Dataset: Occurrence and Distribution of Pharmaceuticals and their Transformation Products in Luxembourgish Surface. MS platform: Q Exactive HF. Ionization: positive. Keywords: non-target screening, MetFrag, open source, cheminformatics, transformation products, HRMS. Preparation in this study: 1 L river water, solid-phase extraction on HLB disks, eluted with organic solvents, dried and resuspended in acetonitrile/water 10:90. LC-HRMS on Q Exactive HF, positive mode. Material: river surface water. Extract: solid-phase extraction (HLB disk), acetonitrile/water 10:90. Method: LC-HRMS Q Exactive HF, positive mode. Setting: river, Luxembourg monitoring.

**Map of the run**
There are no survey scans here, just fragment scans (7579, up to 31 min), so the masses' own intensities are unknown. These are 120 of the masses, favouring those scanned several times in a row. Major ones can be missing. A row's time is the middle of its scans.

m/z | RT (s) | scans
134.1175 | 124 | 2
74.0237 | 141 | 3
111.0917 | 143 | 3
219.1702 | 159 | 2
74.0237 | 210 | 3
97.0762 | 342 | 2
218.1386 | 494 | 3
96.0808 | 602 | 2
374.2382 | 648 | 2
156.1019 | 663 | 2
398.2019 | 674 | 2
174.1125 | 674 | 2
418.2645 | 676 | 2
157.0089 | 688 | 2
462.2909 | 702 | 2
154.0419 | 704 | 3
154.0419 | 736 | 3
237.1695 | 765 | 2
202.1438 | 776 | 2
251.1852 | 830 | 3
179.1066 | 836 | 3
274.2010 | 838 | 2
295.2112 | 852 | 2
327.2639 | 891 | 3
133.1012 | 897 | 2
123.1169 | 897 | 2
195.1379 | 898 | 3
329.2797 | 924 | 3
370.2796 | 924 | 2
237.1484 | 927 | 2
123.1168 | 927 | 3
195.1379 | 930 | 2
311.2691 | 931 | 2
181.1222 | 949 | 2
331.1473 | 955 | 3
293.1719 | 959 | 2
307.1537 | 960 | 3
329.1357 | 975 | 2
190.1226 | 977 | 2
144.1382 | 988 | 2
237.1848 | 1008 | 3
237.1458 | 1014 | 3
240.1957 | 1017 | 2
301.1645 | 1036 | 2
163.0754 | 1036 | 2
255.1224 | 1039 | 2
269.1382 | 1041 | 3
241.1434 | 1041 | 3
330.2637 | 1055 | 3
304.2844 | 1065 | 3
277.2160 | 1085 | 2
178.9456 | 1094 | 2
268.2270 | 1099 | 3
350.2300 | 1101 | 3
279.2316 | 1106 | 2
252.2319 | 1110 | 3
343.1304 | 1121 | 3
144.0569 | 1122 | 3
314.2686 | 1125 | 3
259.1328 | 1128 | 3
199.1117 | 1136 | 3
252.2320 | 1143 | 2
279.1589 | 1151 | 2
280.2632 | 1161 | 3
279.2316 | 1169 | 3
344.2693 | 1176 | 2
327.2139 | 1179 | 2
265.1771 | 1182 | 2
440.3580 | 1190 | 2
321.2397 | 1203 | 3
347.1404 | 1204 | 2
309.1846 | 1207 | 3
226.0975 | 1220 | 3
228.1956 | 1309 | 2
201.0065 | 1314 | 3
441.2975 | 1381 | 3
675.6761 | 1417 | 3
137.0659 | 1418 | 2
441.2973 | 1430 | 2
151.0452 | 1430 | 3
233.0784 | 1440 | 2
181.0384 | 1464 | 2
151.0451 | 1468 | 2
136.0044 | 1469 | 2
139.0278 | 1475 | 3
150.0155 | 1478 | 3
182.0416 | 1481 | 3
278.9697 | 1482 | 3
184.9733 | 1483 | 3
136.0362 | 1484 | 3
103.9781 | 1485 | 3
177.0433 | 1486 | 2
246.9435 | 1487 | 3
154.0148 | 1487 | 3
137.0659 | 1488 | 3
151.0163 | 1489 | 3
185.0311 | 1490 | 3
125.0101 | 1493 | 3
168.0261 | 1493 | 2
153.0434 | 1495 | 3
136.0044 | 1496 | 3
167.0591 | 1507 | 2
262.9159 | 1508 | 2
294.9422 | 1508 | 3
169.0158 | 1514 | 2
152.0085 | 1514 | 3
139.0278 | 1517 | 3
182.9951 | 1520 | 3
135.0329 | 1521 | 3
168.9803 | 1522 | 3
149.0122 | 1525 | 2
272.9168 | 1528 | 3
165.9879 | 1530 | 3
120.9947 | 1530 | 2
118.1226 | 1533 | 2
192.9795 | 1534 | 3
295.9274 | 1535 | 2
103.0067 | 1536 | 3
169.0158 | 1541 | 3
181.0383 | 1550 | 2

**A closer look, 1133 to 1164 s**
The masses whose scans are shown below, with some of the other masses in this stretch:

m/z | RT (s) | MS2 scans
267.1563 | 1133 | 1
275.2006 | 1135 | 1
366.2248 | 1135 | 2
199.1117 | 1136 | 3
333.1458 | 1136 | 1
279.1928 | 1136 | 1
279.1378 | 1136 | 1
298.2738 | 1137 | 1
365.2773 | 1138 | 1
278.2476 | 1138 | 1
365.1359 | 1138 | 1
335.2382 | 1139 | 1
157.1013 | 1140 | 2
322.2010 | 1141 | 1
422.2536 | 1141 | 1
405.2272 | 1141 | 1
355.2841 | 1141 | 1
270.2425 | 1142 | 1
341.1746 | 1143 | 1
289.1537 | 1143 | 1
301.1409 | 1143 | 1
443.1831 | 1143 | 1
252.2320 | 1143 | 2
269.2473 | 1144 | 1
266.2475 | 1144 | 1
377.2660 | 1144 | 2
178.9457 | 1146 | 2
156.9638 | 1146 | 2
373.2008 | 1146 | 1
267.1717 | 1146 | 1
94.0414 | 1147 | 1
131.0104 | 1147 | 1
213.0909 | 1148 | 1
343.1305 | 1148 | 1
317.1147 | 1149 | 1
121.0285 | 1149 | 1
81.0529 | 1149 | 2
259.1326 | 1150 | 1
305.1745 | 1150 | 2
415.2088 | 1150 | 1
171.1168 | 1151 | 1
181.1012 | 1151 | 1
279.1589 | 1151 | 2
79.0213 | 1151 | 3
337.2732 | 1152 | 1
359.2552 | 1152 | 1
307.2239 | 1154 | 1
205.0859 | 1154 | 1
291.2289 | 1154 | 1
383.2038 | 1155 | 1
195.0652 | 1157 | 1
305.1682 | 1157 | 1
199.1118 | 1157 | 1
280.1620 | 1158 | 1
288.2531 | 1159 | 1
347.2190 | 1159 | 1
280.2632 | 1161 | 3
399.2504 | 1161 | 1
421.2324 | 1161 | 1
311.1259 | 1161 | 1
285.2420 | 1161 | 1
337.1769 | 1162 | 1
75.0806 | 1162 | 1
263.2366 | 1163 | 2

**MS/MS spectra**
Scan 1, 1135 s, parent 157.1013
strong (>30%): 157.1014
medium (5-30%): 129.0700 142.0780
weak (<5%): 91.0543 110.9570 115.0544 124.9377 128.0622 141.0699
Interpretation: The ion is C12H13+.
Annotated peaks: 157.1014 C12H13+ (precursor); 142.0780 C11H10+•; 141.0699 C11H9+; 129.0700 C10H9+; 115.0544 C9H7+

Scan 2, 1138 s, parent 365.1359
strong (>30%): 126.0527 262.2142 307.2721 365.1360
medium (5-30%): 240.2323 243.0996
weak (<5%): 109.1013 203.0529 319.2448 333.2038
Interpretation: Tentative composition C20H22NaO5+. Another ion of the same compound would help confirm this.

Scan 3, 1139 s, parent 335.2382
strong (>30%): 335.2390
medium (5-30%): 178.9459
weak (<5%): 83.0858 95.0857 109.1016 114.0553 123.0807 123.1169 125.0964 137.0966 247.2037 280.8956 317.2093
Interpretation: Fragments with one fitting formula: 137.0966 C9H13O+, 125.0964 C8H13O+, 123.1169 C9H15+, 123.0807 C8H11O+, 114.0553 C5H8NO2+, 109.1016 C8H13+, 95.0857 C7H11+, 83.0858 C6H11+.

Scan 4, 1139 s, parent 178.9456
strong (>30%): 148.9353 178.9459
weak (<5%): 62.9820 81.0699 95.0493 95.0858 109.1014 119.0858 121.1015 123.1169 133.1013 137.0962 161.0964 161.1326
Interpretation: Mass differences fit CH2O to 148.9353.

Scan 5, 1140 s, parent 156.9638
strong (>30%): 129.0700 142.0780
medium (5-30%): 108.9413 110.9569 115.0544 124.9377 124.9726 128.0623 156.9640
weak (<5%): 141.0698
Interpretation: Reads as inorganic or metal-containing ion. A better scan would help confirm this.

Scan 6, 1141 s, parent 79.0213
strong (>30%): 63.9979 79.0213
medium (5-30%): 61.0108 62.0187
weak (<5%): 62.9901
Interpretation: Dimethyl sulfoxide, C[S+](C)[O-]; C2H6OS, [M+H]+. No standard was run.
Annotated peaks: 79.0213 C2H7OS+ (precursor); 61.0108 C2H5S+
Ranked candidates for C2H6OS [M+H]+: Dimethyl sulfoxide, C[S+](C)[O-]: 90%; something else: 10%

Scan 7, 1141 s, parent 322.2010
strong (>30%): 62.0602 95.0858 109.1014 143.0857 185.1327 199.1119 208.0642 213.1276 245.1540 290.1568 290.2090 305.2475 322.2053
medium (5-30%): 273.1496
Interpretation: Tentative composition C18H28NO4+.
Annotated peaks: 322.2053 C18H28NO4+ (precursor); 273.1496 C17H21O3+; 245.1540 C16H21O2+; 213.1276 C15H17O+; 185.1327 C14H17+; 143.0857 C11H11+; 109.1014 C8H13+; 95.0858 C7H11+; 62.0602 C2H8NO+

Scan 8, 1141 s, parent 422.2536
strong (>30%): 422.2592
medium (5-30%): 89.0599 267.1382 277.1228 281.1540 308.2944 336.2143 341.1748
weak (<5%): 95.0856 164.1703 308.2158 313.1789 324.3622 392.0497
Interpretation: Fragments with one fitting formula: 95.0856 C7H11+, 89.0599 C4H9O2+. Possible markers: 89.0599 (polyethylene glycol unit).

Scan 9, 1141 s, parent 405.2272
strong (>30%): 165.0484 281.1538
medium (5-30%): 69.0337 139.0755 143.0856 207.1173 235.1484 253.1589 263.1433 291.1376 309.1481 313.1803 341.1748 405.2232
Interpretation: Ion C23H33O6+, likely [M+H]+ of C23H32O6; structure open. Some main peaks are unassigned, so the spectrum may be mixed.

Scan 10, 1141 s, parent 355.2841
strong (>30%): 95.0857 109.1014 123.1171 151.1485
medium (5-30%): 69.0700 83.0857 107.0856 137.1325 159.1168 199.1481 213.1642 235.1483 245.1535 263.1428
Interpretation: Ion C21H39O4+, likely [M+H]+ of C21H38O4; structure open.
Annotated peaks: 159.1168 C12H15+; 151.1485 C11H19+; 137.1325 C10H17+; 123.1171 C9H15+; 109.1014 C8H13+; 107.0856 C8H11+; 95.0857 C7H11+; 83.0857 C6H11+; 69.0700 C5H9+

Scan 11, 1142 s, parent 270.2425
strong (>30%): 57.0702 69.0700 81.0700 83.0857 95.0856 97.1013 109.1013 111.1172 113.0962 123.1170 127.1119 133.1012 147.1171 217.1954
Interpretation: The ion is C16H32NO2+.
Annotated peaks: 217.1954 C16H25+; 147.1171 C11H15+; 133.1012 C10H13+; 127.1119 C8H15O+; 123.1170 C9H15+; 113.0962 C7H13O+; 111.1172 C8H15+; 109.1013 C8H13+; 97.1013 C7H13+; 95.0856 C7H11+; 83.0857 C6H11+; 81.0700 C6H9+; 69.0700 C5H9+; 57.0702 C4H9+

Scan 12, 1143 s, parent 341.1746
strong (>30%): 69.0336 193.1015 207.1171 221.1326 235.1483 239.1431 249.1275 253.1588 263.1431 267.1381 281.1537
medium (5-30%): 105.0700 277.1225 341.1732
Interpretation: Level 4: C21H25O4+.
Annotated peaks: 341.1732 C21H25O4+ (precursor); 281.1537 C19H21O2+; 277.1225 C19H17O2+; 267.1381 C18H19O2+; 263.1431 C19H19O+; 253.1588 C18H21O+; 249.1275 C18H17O+; 239.1431 C17H19O+; 235.1483 C18H19+; 221.1326 C17H17+; 207.1171 C16H15+; 193.1015 C15H13+; 105.0700 C8H9+; 69.0336 C4H5O+

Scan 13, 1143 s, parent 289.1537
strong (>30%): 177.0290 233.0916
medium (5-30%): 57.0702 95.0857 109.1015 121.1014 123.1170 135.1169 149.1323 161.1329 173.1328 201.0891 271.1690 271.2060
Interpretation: Ranked ion formulas (unconfirmed): C16H21N2O3+ 0.08. Mass differences fit C4H8 to 233.0916. Fragments with one fitting formula: 173.1328 C13H17+, 161.1329 C12H17+, 149.1323 C11H17+, 135.1169 C10H15+, 123.1170 C9H15+, 121.1014 C9H13+, 109.1015 C8H13+, 95.0857 C7H11+, 57.0702 C4H9+.

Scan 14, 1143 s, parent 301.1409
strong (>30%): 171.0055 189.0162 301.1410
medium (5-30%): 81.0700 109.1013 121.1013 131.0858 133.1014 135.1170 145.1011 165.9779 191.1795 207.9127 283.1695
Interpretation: [M+Na]+ of C16H22O4; best candidate, uncertain: MEHP, CCCCC(CC)COC(=O)c1ccccc1C(=O)O.
Annotated peaks: 301.1410 C16H22NaO4+ (precursor); 189.0162 C8H6NaO4+; 145.1011 C11H13+; 135.1170 C10H15+; 133.1014 C10H13+; 131.0858 C10H11+; 121.1013 C9H13+; 109.1013 C8H13+; 81.0700 C6H9+
Ranked candidates for C16H22O4 [M+Na]+: MEHP, CCCCC(CC)COC(=O)c1ccccc1C(=O)O: 57%; Octyl hydrogen phthalate, CCCCCCCCOC(=O)c1ccccc1C(=O)O: 13%; something else: 30%

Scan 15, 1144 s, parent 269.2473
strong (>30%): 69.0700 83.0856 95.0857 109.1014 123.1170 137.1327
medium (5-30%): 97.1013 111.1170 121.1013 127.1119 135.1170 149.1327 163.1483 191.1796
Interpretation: Ion C17H33O2+, likely [M+H]+ of C17H32O2; structure open.
Annotated peaks: 191.1796 C14H23+; 137.1327 C10H17+; 135.1170 C10H15+; 127.1119 C8H15O+; 123.1170 C9H15+; 121.1013 C9H13+; 111.1170 C8H15+; 109.1014 C8H13+; 97.1013 C7H13+; 95.0857 C7H11+; 83.0856 C6H11+; 69.0700 C5H9+
Ranked candidates for C17H32O2 [M+H]+: CC(O)CC1C(C)(O)CCC2C(C)(C)CCCC21C: 16%; something else: 84%

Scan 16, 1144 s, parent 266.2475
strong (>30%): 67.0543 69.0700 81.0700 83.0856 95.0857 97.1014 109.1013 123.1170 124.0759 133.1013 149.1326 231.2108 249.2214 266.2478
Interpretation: The ion is C17H32NO+.
Annotated peaks: 266.2478 C17H32NO+ (precursor); 249.2214 C17H29O+; 231.2108 C17H27+; 149.1326 C11H17+; 133.1013 C10H13+; 124.0759 C7H10NO+; 123.1170 C9H15+; 109.1013 C8H13+; 97.1014 C7H13+; 95.0857 C7H11+; 83.0856 C6H11+; 81.0700 C6H9+; 69.0700 C5H9+; 67.0543 C5H7+

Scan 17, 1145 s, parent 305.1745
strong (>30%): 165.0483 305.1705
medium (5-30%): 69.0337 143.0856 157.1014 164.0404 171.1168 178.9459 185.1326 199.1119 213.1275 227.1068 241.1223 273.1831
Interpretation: Fragments with one fitting formula: 171.1168 C13H15+, 157.1014 C12H13+, 143.0856 C11H11+, 69.0337 C4H5O+.

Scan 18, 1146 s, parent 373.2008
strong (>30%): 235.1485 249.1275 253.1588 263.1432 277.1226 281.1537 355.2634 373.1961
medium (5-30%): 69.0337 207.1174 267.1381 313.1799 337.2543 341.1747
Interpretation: Tentative composition C22H29O5+.
Annotated peaks: 341.1747 C21H25O4+; 313.1799 C20H25O3+; 281.1537 C19H21O2+; 277.1226 C19H17O2+; 267.1381 C18H19O2+; 263.1432 C19H19O+; 253.1588 C18H21O+; 235.1485 C18H19+; 207.1174 C16H15+; 69.0337 C4H5O+

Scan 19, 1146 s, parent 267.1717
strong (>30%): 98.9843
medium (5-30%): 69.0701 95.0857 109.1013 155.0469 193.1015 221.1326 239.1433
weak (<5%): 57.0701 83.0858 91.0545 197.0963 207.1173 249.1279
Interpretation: The ion is C17H24NaO+. Another ion of the same compound would help confirm this.
Annotated peaks: 155.0469 C9H8NaO+; 109.1013 C8H13+; 95.0857 C7H11+; 91.0545 C7H7+; 83.0858 C6H11+; 69.0701 C5H9+; 57.0701 C4H9+

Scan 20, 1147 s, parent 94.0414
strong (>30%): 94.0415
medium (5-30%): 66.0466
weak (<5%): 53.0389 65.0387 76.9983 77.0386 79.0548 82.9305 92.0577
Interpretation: Mass differences fit CO to 66.0466. Fragments with one fitting formula: 65.0387 C5H5+, 53.0389 C4H5+.

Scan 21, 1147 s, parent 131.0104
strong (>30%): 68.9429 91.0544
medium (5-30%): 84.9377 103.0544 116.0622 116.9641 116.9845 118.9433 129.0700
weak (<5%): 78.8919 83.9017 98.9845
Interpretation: Reads as inorganic or metal-containing ion. A better scan would help confirm this.

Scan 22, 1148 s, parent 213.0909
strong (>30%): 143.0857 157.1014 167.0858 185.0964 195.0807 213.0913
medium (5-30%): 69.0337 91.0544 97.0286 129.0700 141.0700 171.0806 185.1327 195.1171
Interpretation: The ion is C14H13O2+.
Annotated peaks: 213.0913 C14H13O2+ (precursor); 195.0807 C14H11O+; 185.0964 C13H13O+; 171.0806 C12H11O+; 167.0858 C13H11+; 157.1014 C12H13+; 143.0857 C11H11+; 141.0700 C11H9+; 129.0700 C10H9+; 97.0286 C5H5O2+; 91.0544 C7H7+; 69.0337 C4H5O+

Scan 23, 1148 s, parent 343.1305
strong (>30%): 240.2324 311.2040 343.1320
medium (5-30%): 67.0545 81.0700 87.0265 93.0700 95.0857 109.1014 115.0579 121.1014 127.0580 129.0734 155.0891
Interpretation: Tentative composition C21H20NaO3+. Another ion of the same compound would help confirm this.

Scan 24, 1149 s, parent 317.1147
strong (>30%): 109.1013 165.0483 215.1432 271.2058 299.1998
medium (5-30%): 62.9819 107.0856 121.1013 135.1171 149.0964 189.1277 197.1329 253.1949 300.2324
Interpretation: Ion C16H22KO4+, likely [M+K]+ of C16H22O4; structure open. Another ion of the same compound would help confirm this.
Annotated peaks: 215.1432 C15H19O+; 197.1329 C15H17+; 189.1277 C13H17O+; 149.0964 C10H13O+; 135.1171 C10H15+; 121.1013 C9H13+; 109.1013 C8H13+; 107.0856 C8H11+

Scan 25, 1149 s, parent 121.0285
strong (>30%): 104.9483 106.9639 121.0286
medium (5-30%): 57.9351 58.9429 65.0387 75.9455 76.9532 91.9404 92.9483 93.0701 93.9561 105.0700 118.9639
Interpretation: Tentative composition C7H5O2+. Some main peaks are unassigned, so the spectrum may be mixed.

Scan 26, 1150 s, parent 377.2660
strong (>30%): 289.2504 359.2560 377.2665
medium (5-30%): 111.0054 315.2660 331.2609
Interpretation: Elutes with scan 10, and together they fit one molecule, C21H38O4, as [M+H]+ there and [M+Na]+ here. So this ion is probably C21H38NaO4+.
Annotated peaks: 377.2665 C21H38NaO4+ (precursor); 359.2560 C21H36NaO3+; 331.2609 C20H36NaO2+; 315.2660 C20H36NaO+; 289.2504 C18H34NaO+; 111.0054 C3H4NaO3+
Ranked candidates for C21H38O4 [M+Na]+: Rioprostil, CCCCC(C)(O)CC=CC1C(O)CC(=O)C1CCCCCCCO: 12%; CCCCC(CC)CC(C)=CC1(CC)CC(CC)C(CC(=O)O)OO1: 6%; something else: 82%

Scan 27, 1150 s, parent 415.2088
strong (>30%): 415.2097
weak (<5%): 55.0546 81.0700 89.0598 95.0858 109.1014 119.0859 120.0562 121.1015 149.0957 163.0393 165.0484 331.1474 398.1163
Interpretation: Tentative composition C22H32NaO6+.
Annotated peaks: 415.2097 C22H32NaO6+ (precursor); 163.0393 C9H7O3+; 149.0957 C10H13O+; 121.1015 C9H13+; 120.0562 C8H8O+•; 119.0859 C9H11+; 109.1014 C8H13+; 95.0858 C7H11+; 81.0700 C6H9+; 55.0546 C4H7+

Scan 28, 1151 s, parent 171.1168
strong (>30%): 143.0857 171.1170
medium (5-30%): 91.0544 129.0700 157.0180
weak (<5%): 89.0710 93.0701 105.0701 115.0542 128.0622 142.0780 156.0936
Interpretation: The ion is C13H15+.
Annotated peaks: 171.1170 C13H15+ (precursor); 143.0857 C11H11+; 129.0700 C10H9+; 93.0701 C7H9+; 91.0544 C7H7+

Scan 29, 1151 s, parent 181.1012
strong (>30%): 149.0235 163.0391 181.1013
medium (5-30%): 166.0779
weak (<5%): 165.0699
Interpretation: The ion is C14H13+. Possibly formed in the source. Some main peaks are unassigned, so the spectrum may be mixed.

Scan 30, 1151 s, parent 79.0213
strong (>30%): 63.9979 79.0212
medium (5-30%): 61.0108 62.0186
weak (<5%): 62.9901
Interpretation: Dimethyl sulfoxide, C[S+](C)[O-]; C2H6OS, [M+H]+. No standard was run.
Annotated peaks: 79.0212 C2H7OS+ (precursor); 61.0108 C2H5S+
Ranked candidates for C2H6OS [M+H]+: Dimethyl sulfoxide, C[S+](C)[O-]: 90%; something else: 10%

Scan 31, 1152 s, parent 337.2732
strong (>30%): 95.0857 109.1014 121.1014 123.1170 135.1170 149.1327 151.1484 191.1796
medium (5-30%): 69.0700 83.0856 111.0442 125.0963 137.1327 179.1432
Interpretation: The ion is C21H37O3+.
Annotated peaks: 191.1796 C14H23+; 179.1432 C12H19O+; 151.1484 C11H19+; 149.1327 C11H17+; 137.1327 C10H17+; 135.1170 C10H15+; 125.0963 C8H13O+; 123.1170 C9H15+; 121.1014 C9H13+; 111.0442 C6H7O2+; 109.1014 C8H13+; 95.0857 C7H11+; 83.0856 C6H11+; 69.0700 C5H9+

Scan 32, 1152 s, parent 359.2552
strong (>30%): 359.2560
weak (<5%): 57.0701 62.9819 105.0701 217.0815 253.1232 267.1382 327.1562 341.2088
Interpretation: The ion is C21H36NaO3+. Another ion of the same compound would help confirm this.

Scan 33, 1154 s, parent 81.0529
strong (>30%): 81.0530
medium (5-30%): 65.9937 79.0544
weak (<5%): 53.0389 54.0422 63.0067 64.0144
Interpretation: Tentative composition C5H6N+. What was isolated is the M+1 isotope of that ion.

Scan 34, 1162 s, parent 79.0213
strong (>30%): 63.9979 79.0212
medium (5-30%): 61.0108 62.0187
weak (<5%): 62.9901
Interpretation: Dimethyl sulfoxide, C[S+](C)[O-]; C2H6OS, [M+H]+. No standard was run.
Annotated peaks: 79.0212 C2H7OS+ (precursor); 61.0108 C2H5S+
Ranked candidates for C2H6OS [M+H]+: Dimethyl sulfoxide, C[S+](C)[O-]: 90%; something else: 10%

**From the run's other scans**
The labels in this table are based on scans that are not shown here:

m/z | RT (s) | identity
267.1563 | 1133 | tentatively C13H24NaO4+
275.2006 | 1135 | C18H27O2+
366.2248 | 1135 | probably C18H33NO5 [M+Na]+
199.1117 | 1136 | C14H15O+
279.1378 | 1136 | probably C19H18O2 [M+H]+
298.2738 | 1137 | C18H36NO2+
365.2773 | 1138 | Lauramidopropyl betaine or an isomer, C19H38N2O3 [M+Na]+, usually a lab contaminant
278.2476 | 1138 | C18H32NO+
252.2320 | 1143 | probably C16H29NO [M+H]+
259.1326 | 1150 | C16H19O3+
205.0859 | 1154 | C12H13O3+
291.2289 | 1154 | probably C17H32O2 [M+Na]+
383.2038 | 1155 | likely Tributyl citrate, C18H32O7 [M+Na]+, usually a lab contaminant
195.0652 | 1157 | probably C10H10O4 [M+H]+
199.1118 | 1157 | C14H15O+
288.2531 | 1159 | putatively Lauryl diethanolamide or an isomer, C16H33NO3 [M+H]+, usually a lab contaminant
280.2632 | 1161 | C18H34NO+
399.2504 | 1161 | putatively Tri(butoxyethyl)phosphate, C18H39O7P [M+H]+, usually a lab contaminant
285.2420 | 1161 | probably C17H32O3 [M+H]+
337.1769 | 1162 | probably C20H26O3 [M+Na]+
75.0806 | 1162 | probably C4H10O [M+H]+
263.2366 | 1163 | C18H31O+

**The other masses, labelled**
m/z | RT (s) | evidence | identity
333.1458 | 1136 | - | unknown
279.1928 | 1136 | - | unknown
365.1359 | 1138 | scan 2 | tentatively C20H22NaO5+
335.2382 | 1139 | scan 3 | unknown
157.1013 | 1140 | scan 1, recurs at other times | C12H13+ (perhaps background, or a peak's tail)
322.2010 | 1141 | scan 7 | tentatively C18H28NO4+
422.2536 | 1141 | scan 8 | unknown
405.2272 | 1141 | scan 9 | probably C23H32O6 [M+H]+ (the spectrum may be mixed)
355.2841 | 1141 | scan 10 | probably C21H38O4 [M+H]+
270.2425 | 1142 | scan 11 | C16H32NO2+
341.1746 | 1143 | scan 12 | C21H25O4+
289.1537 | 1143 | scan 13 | unknown
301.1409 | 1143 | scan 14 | tentatively MEHP, C16H22O4 [M+Na]+, usually a lab contaminant
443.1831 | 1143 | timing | probably [M+K]+ of the molecule that gives 405.2272 (C23H32O6)
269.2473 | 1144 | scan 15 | probably C17H32O2 [M+H]+
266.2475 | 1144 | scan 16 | C17H32NO+
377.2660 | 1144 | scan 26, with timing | probably [M+Na]+ of the molecule that gives 355.2841 (C21H38O4)
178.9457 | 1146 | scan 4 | unknown
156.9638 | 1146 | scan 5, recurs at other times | probably an inorganic or metal-containing ion (perhaps background, or a peak's tail)
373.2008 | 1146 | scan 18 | tentatively C22H29O5+
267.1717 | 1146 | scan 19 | probably C17H24NaO+
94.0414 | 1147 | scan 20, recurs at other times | unknown (perhaps background, or a peak's tail)
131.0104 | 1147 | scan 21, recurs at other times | probably an inorganic or metal-containing ion (perhaps background, or a peak's tail)
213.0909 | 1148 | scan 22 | C14H13O2+
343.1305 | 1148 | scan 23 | tentatively C21H20NaO3+
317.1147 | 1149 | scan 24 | probably C16H22O4 [M+K]+
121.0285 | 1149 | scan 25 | tentatively C7H5O2+ (the spectrum may be mixed)
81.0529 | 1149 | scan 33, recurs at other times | perhaps an isotope peak of C5H6N+ (perhaps background, or a peak's tail)
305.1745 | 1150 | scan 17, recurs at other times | unknown (perhaps background, or a peak's tail)
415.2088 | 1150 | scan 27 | tentatively C22H32NaO6+
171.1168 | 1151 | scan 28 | C13H15+
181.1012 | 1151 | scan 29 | probably C14H13+ (the spectrum may be mixed)
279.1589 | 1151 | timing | probably [M+H]+ of the molecule that gives 317.1147 (C16H22O4)
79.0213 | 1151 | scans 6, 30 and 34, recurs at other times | Dimethyl sulfoxide, C2H6OS [M+H]+, usually a lab contaminant (perhaps background, or a peak's tail)
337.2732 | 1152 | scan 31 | C21H37O3+
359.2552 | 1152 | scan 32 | probably C21H36NaO3+
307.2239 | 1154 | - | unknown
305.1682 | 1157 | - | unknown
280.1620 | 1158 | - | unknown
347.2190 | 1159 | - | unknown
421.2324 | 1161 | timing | probably [M+Na]+ of the molecule that gives 399.2504 (putatively Tri(butoxyethyl)phosphate), usually a lab contaminant
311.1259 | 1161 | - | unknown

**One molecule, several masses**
- At 1141 s, 2 masses probably come from one molecule, C23H32O6: 405.2272 [M+H]+ and 443.1831 [M+K]+.
- At 1141 s, 2 masses probably come from one molecule, C21H38O4: 355.2841 [M+H]+ and 377.2660 [M+Na]+.
- At 1149 s, 2 masses probably come from one molecule, C16H22O4: 317.1147 [M+K]+ and 279.1589 [M+H]+.
- At 1161 s, 2 masses probably come from one molecule, putatively Tri(butoxyethyl)phosphate (C18H39O7P), usually a lab contaminant: 399.2504 [M+H]+ and 421.2324 [M+Na]+.